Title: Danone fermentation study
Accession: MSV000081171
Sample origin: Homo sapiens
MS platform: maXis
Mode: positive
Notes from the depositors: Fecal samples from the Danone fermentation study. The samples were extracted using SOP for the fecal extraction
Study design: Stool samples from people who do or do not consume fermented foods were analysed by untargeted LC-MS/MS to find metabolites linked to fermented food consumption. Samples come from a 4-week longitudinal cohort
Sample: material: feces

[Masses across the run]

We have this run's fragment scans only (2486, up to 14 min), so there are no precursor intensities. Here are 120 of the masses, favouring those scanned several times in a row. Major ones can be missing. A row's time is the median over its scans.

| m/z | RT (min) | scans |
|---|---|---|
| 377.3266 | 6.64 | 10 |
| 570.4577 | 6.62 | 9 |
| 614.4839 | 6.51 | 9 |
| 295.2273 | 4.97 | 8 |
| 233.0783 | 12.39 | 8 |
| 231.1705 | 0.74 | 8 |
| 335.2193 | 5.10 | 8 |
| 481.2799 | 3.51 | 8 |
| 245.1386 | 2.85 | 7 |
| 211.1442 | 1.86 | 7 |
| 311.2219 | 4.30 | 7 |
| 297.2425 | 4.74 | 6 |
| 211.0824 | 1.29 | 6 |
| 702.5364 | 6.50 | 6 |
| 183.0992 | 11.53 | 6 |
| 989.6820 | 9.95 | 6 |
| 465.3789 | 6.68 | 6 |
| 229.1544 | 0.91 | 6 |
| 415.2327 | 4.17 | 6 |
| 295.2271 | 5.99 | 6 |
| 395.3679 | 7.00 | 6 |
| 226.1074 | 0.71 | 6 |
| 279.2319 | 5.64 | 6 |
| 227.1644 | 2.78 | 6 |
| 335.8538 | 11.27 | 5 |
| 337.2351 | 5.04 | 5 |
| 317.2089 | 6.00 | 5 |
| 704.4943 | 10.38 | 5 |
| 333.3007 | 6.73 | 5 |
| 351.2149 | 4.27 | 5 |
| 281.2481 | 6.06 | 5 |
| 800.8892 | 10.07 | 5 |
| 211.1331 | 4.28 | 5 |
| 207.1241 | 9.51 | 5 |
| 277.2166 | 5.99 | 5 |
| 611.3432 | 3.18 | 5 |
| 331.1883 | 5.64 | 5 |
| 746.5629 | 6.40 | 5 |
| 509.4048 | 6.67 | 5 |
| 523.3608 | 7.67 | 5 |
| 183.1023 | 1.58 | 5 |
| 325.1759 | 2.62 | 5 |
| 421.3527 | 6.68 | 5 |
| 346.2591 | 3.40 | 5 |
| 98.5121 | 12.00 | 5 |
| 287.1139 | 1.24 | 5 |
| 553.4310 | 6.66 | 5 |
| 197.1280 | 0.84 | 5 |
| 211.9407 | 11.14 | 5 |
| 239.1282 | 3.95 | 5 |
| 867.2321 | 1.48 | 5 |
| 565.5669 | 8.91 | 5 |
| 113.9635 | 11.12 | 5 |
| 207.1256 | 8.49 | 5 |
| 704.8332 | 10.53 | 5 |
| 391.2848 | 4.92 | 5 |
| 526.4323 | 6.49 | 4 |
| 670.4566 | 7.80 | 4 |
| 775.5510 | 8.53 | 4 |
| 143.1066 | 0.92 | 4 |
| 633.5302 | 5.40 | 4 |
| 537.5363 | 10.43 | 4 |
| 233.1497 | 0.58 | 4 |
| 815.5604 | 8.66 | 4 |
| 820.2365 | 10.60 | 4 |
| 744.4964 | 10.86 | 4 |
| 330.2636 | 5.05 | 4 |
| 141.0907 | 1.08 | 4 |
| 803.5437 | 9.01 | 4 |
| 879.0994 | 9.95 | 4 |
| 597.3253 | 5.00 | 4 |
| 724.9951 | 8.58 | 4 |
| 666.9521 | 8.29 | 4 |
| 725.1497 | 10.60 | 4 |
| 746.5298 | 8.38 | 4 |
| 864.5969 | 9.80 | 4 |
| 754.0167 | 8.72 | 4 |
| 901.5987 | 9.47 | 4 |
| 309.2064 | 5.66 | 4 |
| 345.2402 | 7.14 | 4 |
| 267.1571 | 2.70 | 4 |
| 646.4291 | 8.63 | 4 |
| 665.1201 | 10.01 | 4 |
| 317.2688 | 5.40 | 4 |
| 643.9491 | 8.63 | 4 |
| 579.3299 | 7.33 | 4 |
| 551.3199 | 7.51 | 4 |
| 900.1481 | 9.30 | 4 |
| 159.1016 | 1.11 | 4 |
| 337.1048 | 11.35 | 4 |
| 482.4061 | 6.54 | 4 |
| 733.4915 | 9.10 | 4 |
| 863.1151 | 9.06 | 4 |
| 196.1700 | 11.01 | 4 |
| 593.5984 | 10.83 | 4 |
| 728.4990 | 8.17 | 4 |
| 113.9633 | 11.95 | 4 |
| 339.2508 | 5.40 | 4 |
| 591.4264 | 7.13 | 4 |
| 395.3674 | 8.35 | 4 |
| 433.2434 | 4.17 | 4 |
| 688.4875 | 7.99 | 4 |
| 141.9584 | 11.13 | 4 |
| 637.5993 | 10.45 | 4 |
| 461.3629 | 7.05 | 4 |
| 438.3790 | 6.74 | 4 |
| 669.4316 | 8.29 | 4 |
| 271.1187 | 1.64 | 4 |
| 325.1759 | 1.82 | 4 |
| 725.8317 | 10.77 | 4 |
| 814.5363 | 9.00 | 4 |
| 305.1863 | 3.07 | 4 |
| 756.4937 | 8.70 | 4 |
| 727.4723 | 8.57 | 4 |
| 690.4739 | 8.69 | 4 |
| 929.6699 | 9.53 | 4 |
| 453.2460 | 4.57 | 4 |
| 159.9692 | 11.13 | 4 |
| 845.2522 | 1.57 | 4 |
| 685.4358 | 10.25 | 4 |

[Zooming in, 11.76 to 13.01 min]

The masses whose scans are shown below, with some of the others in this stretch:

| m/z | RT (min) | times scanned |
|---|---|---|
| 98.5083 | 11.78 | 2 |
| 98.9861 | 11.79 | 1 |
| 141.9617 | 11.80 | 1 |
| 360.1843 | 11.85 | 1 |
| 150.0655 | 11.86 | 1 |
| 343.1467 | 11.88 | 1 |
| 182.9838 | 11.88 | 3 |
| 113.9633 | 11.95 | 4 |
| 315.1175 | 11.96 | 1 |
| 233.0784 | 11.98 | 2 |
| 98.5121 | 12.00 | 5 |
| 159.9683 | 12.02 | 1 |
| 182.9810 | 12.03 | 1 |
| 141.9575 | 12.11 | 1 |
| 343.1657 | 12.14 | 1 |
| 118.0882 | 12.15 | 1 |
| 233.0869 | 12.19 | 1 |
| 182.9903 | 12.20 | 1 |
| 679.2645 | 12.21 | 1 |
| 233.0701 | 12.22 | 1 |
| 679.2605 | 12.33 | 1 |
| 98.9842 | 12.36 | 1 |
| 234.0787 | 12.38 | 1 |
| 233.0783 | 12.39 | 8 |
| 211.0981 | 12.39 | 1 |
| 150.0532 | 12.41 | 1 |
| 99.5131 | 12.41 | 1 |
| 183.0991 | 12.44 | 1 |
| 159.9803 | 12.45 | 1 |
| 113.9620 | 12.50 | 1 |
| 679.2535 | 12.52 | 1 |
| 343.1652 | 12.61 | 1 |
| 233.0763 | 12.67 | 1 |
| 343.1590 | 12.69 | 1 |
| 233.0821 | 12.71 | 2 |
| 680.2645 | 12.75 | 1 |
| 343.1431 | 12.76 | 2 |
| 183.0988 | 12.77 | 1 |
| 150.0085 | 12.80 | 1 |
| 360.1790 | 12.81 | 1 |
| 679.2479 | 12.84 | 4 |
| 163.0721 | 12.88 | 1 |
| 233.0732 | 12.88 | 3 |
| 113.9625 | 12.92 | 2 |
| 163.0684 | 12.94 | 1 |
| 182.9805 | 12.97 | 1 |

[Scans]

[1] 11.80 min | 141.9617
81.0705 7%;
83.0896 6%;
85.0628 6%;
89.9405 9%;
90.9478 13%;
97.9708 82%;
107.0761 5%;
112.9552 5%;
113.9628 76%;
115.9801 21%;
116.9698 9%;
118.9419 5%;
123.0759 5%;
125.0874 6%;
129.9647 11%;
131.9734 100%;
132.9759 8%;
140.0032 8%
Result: Reads as inorganic or metal-containing ion.

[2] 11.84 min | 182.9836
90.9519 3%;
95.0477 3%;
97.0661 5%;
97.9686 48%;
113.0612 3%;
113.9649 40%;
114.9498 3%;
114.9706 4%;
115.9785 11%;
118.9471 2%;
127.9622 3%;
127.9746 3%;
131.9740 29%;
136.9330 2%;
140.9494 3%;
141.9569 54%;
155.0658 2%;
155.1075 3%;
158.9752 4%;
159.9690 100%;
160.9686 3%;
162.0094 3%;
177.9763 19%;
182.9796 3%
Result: Reads as inorganic or metal-containing ion.

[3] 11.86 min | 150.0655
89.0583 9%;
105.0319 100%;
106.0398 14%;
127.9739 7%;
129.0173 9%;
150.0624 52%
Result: Ion formula probably C7H8N3O+. A better scan would help confirm this.
Peak assignments:
106.0398 = C5H4N3+ loss of C2H4O
105.0319 = C5H3N3+•
Possible structures for C7H7N3O [M+H]+ (probability):
N-diazenylbenzamide, N=NNC(=O)c1ccccc1, p=0.13
something else, p=0.87

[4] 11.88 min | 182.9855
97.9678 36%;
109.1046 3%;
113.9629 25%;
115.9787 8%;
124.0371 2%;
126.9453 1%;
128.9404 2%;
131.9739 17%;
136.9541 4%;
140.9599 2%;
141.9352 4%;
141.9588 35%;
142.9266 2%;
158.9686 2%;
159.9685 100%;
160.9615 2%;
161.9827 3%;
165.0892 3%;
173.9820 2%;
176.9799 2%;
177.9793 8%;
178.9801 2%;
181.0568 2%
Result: Reads as inorganic or metal-containing ion.

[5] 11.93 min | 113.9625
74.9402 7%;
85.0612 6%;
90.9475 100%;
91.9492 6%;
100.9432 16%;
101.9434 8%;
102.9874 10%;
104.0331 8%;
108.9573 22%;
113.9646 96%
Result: Reads as inorganic or metal-containing ion. A better scan would help confirm this.

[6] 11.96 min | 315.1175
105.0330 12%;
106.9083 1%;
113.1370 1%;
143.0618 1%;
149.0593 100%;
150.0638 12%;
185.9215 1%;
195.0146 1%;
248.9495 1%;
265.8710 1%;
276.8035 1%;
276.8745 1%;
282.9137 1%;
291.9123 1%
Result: Candidate ion formulas, none certain: C13H19N2O7+ 0.09.

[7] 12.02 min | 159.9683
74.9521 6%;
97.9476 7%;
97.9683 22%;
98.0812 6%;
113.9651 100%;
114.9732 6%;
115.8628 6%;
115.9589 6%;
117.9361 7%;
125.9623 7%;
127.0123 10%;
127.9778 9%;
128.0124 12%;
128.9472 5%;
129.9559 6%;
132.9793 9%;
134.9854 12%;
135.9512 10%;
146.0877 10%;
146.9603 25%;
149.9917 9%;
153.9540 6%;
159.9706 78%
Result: Reads as inorganic or metal-containing ion.

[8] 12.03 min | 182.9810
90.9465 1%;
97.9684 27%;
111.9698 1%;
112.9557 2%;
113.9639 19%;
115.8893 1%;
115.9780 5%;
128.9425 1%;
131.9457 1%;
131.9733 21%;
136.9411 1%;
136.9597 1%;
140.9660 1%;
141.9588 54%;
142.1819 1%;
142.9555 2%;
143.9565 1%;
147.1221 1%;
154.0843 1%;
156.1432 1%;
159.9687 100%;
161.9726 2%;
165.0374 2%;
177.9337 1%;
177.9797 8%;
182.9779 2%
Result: Reads as inorganic or metal-containing ion.

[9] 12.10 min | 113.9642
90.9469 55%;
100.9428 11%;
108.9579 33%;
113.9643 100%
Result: Probably not a sample metabolite as such: iron adduct ion, FeC2H4NO+.

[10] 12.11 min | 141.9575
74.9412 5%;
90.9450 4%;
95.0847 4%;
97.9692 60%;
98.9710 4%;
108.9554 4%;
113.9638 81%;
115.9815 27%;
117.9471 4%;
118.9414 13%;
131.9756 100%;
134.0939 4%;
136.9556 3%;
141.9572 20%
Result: Reads as inorganic or metal-containing ion.

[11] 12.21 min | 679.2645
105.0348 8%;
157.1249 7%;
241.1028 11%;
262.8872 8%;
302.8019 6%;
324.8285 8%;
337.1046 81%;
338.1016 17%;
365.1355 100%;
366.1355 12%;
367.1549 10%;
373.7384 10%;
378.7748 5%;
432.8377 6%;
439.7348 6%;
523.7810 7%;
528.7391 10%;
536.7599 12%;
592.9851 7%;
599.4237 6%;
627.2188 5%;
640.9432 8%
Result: Candidate ion formulas, none certain: C39H39N2O9+ 0.09.

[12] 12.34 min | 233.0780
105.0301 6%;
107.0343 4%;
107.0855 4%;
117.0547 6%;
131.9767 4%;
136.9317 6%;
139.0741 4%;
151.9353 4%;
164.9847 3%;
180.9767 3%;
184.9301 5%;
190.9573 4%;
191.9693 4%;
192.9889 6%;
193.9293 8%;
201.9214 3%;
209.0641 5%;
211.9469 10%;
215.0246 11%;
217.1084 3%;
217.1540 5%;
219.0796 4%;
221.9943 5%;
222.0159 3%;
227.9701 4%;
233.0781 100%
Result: The ion is C11H14NaO4+. This ion alone may not settle the call.

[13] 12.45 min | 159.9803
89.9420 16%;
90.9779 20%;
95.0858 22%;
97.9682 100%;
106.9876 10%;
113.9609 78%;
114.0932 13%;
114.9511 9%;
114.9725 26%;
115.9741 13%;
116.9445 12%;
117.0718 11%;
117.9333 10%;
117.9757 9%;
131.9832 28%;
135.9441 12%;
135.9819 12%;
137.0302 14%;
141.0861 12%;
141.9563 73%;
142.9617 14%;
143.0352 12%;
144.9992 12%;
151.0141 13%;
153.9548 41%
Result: Reads as inorganic or metal-containing ion.

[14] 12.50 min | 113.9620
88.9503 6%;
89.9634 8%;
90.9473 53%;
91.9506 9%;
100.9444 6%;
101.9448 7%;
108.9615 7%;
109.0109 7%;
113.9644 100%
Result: Reads as inorganic or metal-containing ion. A better scan would help confirm this.

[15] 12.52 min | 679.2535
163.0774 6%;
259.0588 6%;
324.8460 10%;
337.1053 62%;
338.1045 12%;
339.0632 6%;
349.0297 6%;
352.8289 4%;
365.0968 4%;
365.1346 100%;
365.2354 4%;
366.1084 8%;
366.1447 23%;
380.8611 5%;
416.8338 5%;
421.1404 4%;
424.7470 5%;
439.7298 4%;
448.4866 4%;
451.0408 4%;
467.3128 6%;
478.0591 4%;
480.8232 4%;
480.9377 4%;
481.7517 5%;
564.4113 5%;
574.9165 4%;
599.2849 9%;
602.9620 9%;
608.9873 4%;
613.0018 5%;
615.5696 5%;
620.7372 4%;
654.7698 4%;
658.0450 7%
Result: Candidate ion formulas, none certain: C33H44O13P+ 0.08.

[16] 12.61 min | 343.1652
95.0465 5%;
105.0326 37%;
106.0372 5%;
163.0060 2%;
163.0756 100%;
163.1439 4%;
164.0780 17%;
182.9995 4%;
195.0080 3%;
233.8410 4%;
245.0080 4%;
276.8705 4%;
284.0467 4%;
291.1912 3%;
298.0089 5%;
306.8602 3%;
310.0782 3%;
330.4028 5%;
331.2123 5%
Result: Ion C19H23N2O4+, likely [M+H]+ of C19H22N2O4; structure open. A better scan would help confirm this.
Peak assignments:
163.0756 = C10H11O2+ loss of C9H12N2O2
105.0326 = C7H5O+

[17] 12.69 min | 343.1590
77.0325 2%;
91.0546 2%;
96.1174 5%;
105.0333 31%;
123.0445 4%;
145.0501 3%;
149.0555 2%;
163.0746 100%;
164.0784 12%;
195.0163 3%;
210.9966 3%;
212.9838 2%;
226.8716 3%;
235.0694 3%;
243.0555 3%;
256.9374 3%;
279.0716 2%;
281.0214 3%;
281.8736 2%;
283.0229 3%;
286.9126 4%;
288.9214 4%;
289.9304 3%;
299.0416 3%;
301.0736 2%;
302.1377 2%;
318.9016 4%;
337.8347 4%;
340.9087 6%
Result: Candidate ion formulas, none certain: C13H27O10+ 0.16.

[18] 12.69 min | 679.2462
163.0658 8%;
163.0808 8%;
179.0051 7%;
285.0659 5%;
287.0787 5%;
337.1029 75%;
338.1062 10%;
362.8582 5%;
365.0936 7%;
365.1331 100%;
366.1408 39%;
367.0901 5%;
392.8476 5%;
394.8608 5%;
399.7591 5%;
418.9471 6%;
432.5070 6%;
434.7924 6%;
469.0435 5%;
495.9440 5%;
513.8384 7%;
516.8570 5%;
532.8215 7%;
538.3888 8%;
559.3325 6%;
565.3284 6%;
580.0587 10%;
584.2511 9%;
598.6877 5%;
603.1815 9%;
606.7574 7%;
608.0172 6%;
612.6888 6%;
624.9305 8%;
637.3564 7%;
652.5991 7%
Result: Ion formula probably C35H35N8O5S+.
Peak assignments:
603.1815 = C33H27N6O4S+ loss of C2H8N2O
Possible structures for C35H34N8O5S [M+H]+ (probability):
[C-]#[N+]C(=Cc1cc2c(s1)-c1ccc(N(C)CCOC(=O)NCc3ccc(COc4nc(N)nc5nc[nH]c45)cc3)cc1C2(C)C)C(=O)OC, p=0.21
COC(=O)C(C#N)=Cc1cc2c(s1)-c1ccc(N(C)CCOC(=O)NCc3ccc(COc4nc(N)nc5nc[nH]c45)cc3)cc1C2(C)C, p=0.09
something else, p=0.70

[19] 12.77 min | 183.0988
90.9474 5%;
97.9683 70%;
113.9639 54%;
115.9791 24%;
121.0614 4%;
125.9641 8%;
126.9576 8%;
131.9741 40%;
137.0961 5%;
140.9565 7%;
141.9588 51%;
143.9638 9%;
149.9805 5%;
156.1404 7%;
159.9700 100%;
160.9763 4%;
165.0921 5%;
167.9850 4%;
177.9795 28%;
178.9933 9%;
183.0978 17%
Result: Reads as inorganic or metal-containing ion.

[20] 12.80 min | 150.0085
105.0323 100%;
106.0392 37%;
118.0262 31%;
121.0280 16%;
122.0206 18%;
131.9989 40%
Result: Mass differences fit H2O to 131.9989.

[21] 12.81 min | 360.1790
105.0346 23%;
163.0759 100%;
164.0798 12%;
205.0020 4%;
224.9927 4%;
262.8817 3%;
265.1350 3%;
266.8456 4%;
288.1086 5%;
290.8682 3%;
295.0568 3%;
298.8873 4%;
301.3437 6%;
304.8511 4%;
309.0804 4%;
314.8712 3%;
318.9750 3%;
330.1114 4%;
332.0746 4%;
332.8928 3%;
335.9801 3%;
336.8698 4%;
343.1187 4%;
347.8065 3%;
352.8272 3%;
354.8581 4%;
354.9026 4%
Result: Likely Di(propylene glycol) dibenzoate, CC(COCC(C)OC(=O)c1ccccc1)OC(=O)c1ccccc1 or a close isomer (C20H22O5, [M+NH4]+). Class: Benzene and substituted derivatives. A better scan would help confirm this.
Peak assignments:
163.0759 = C10H11O2+ loss of C10H15NO3
Possible structures for C20H22O5 [M+NH4]+ (probability):
Di(propylene glycol) dibenzoate, CC(COCC(C)OC(=O)c1ccccc1)OC(=O)c1ccccc1, p=0.42
2-(2-benzoyloxypropoxy)propyl benzoate, CC(COC(=O)c1ccccc1)OCC(C)OC(=O)c1ccccc1, p=0.17
2-(1-benzoyloxypropan-2-yloxy)propyl benzoate, CC(COC(=O)c1ccccc1)OC(C)COC(=O)c1ccccc1, p=0.09
3-(3-benzoyloxypropoxy)propyl benzoate, O=C(OCCCOCCCOC(=O)c1ccccc1)c1ccccc1, p=0.07
something else, p=0.25

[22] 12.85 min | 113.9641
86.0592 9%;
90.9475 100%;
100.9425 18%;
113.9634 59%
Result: Probably not a sample metabolite as such: iron adduct ion, FeC2H4NO+. A better scan would help confirm this.

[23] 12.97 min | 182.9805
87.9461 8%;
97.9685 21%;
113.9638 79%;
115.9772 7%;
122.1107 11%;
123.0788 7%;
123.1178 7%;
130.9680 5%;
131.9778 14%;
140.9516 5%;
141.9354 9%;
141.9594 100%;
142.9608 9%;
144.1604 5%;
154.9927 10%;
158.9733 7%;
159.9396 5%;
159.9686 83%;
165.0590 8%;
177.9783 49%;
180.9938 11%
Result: Reads as inorganic or metal-containing ion.

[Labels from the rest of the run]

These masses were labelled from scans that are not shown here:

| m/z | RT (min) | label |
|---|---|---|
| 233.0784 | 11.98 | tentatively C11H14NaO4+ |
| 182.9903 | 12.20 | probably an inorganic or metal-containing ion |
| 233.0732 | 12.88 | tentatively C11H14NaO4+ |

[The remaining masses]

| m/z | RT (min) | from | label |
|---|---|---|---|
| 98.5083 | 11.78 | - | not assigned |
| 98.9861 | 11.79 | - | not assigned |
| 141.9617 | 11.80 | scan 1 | probably an inorganic or metal-containing ion |
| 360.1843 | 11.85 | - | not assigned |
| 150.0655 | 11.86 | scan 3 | tentatively C7H8N3O+ |
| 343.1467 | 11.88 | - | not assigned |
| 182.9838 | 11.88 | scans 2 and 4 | probably an inorganic or metal-containing ion |
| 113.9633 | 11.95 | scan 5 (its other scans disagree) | probably an inorganic or metal-containing ion |
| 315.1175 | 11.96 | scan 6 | not assigned |
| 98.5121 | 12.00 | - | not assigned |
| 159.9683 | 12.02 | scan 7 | probably an inorganic or metal-containing ion |
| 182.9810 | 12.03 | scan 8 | probably an inorganic or metal-containing ion |
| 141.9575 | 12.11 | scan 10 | probably an inorganic or metal-containing ion |
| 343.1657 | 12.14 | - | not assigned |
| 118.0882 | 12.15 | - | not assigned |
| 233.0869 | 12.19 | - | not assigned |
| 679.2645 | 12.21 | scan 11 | not assigned |
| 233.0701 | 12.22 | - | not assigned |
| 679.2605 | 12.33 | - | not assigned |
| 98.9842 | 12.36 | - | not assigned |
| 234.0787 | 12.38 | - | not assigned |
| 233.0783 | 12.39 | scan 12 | probably C11H14NaO4+ |
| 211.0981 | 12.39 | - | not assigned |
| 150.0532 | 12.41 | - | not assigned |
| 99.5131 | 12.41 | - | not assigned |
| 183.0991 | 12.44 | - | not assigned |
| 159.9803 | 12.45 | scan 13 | probably an inorganic or metal-containing ion |
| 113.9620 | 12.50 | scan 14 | probably an inorganic or metal-containing ion |
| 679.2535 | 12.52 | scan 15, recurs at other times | not assigned (perhaps background, or a peak's tail) |
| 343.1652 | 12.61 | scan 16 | probably C19H22N2O4 [M+H]+ |
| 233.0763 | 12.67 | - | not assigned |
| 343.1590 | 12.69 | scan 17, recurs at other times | not assigned (perhaps background, or a peak's tail) |
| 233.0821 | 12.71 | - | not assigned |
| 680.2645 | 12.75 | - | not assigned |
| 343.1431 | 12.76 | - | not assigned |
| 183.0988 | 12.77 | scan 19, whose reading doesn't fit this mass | not assigned |
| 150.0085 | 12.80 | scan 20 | not assigned |
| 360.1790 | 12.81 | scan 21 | likely Di(propylene glycol) dibenzoate or an isomer, C20H22O5 [M+NH4]+, usually a lab contaminant |
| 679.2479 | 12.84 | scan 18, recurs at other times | tentatively C35H35N8O5S+ (perhaps background, or a peak's tail) |
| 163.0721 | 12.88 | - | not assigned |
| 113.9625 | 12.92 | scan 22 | probably an iron adduct ion |
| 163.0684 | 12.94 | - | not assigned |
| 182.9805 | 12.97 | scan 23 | probably an inorganic or metal-containing ion |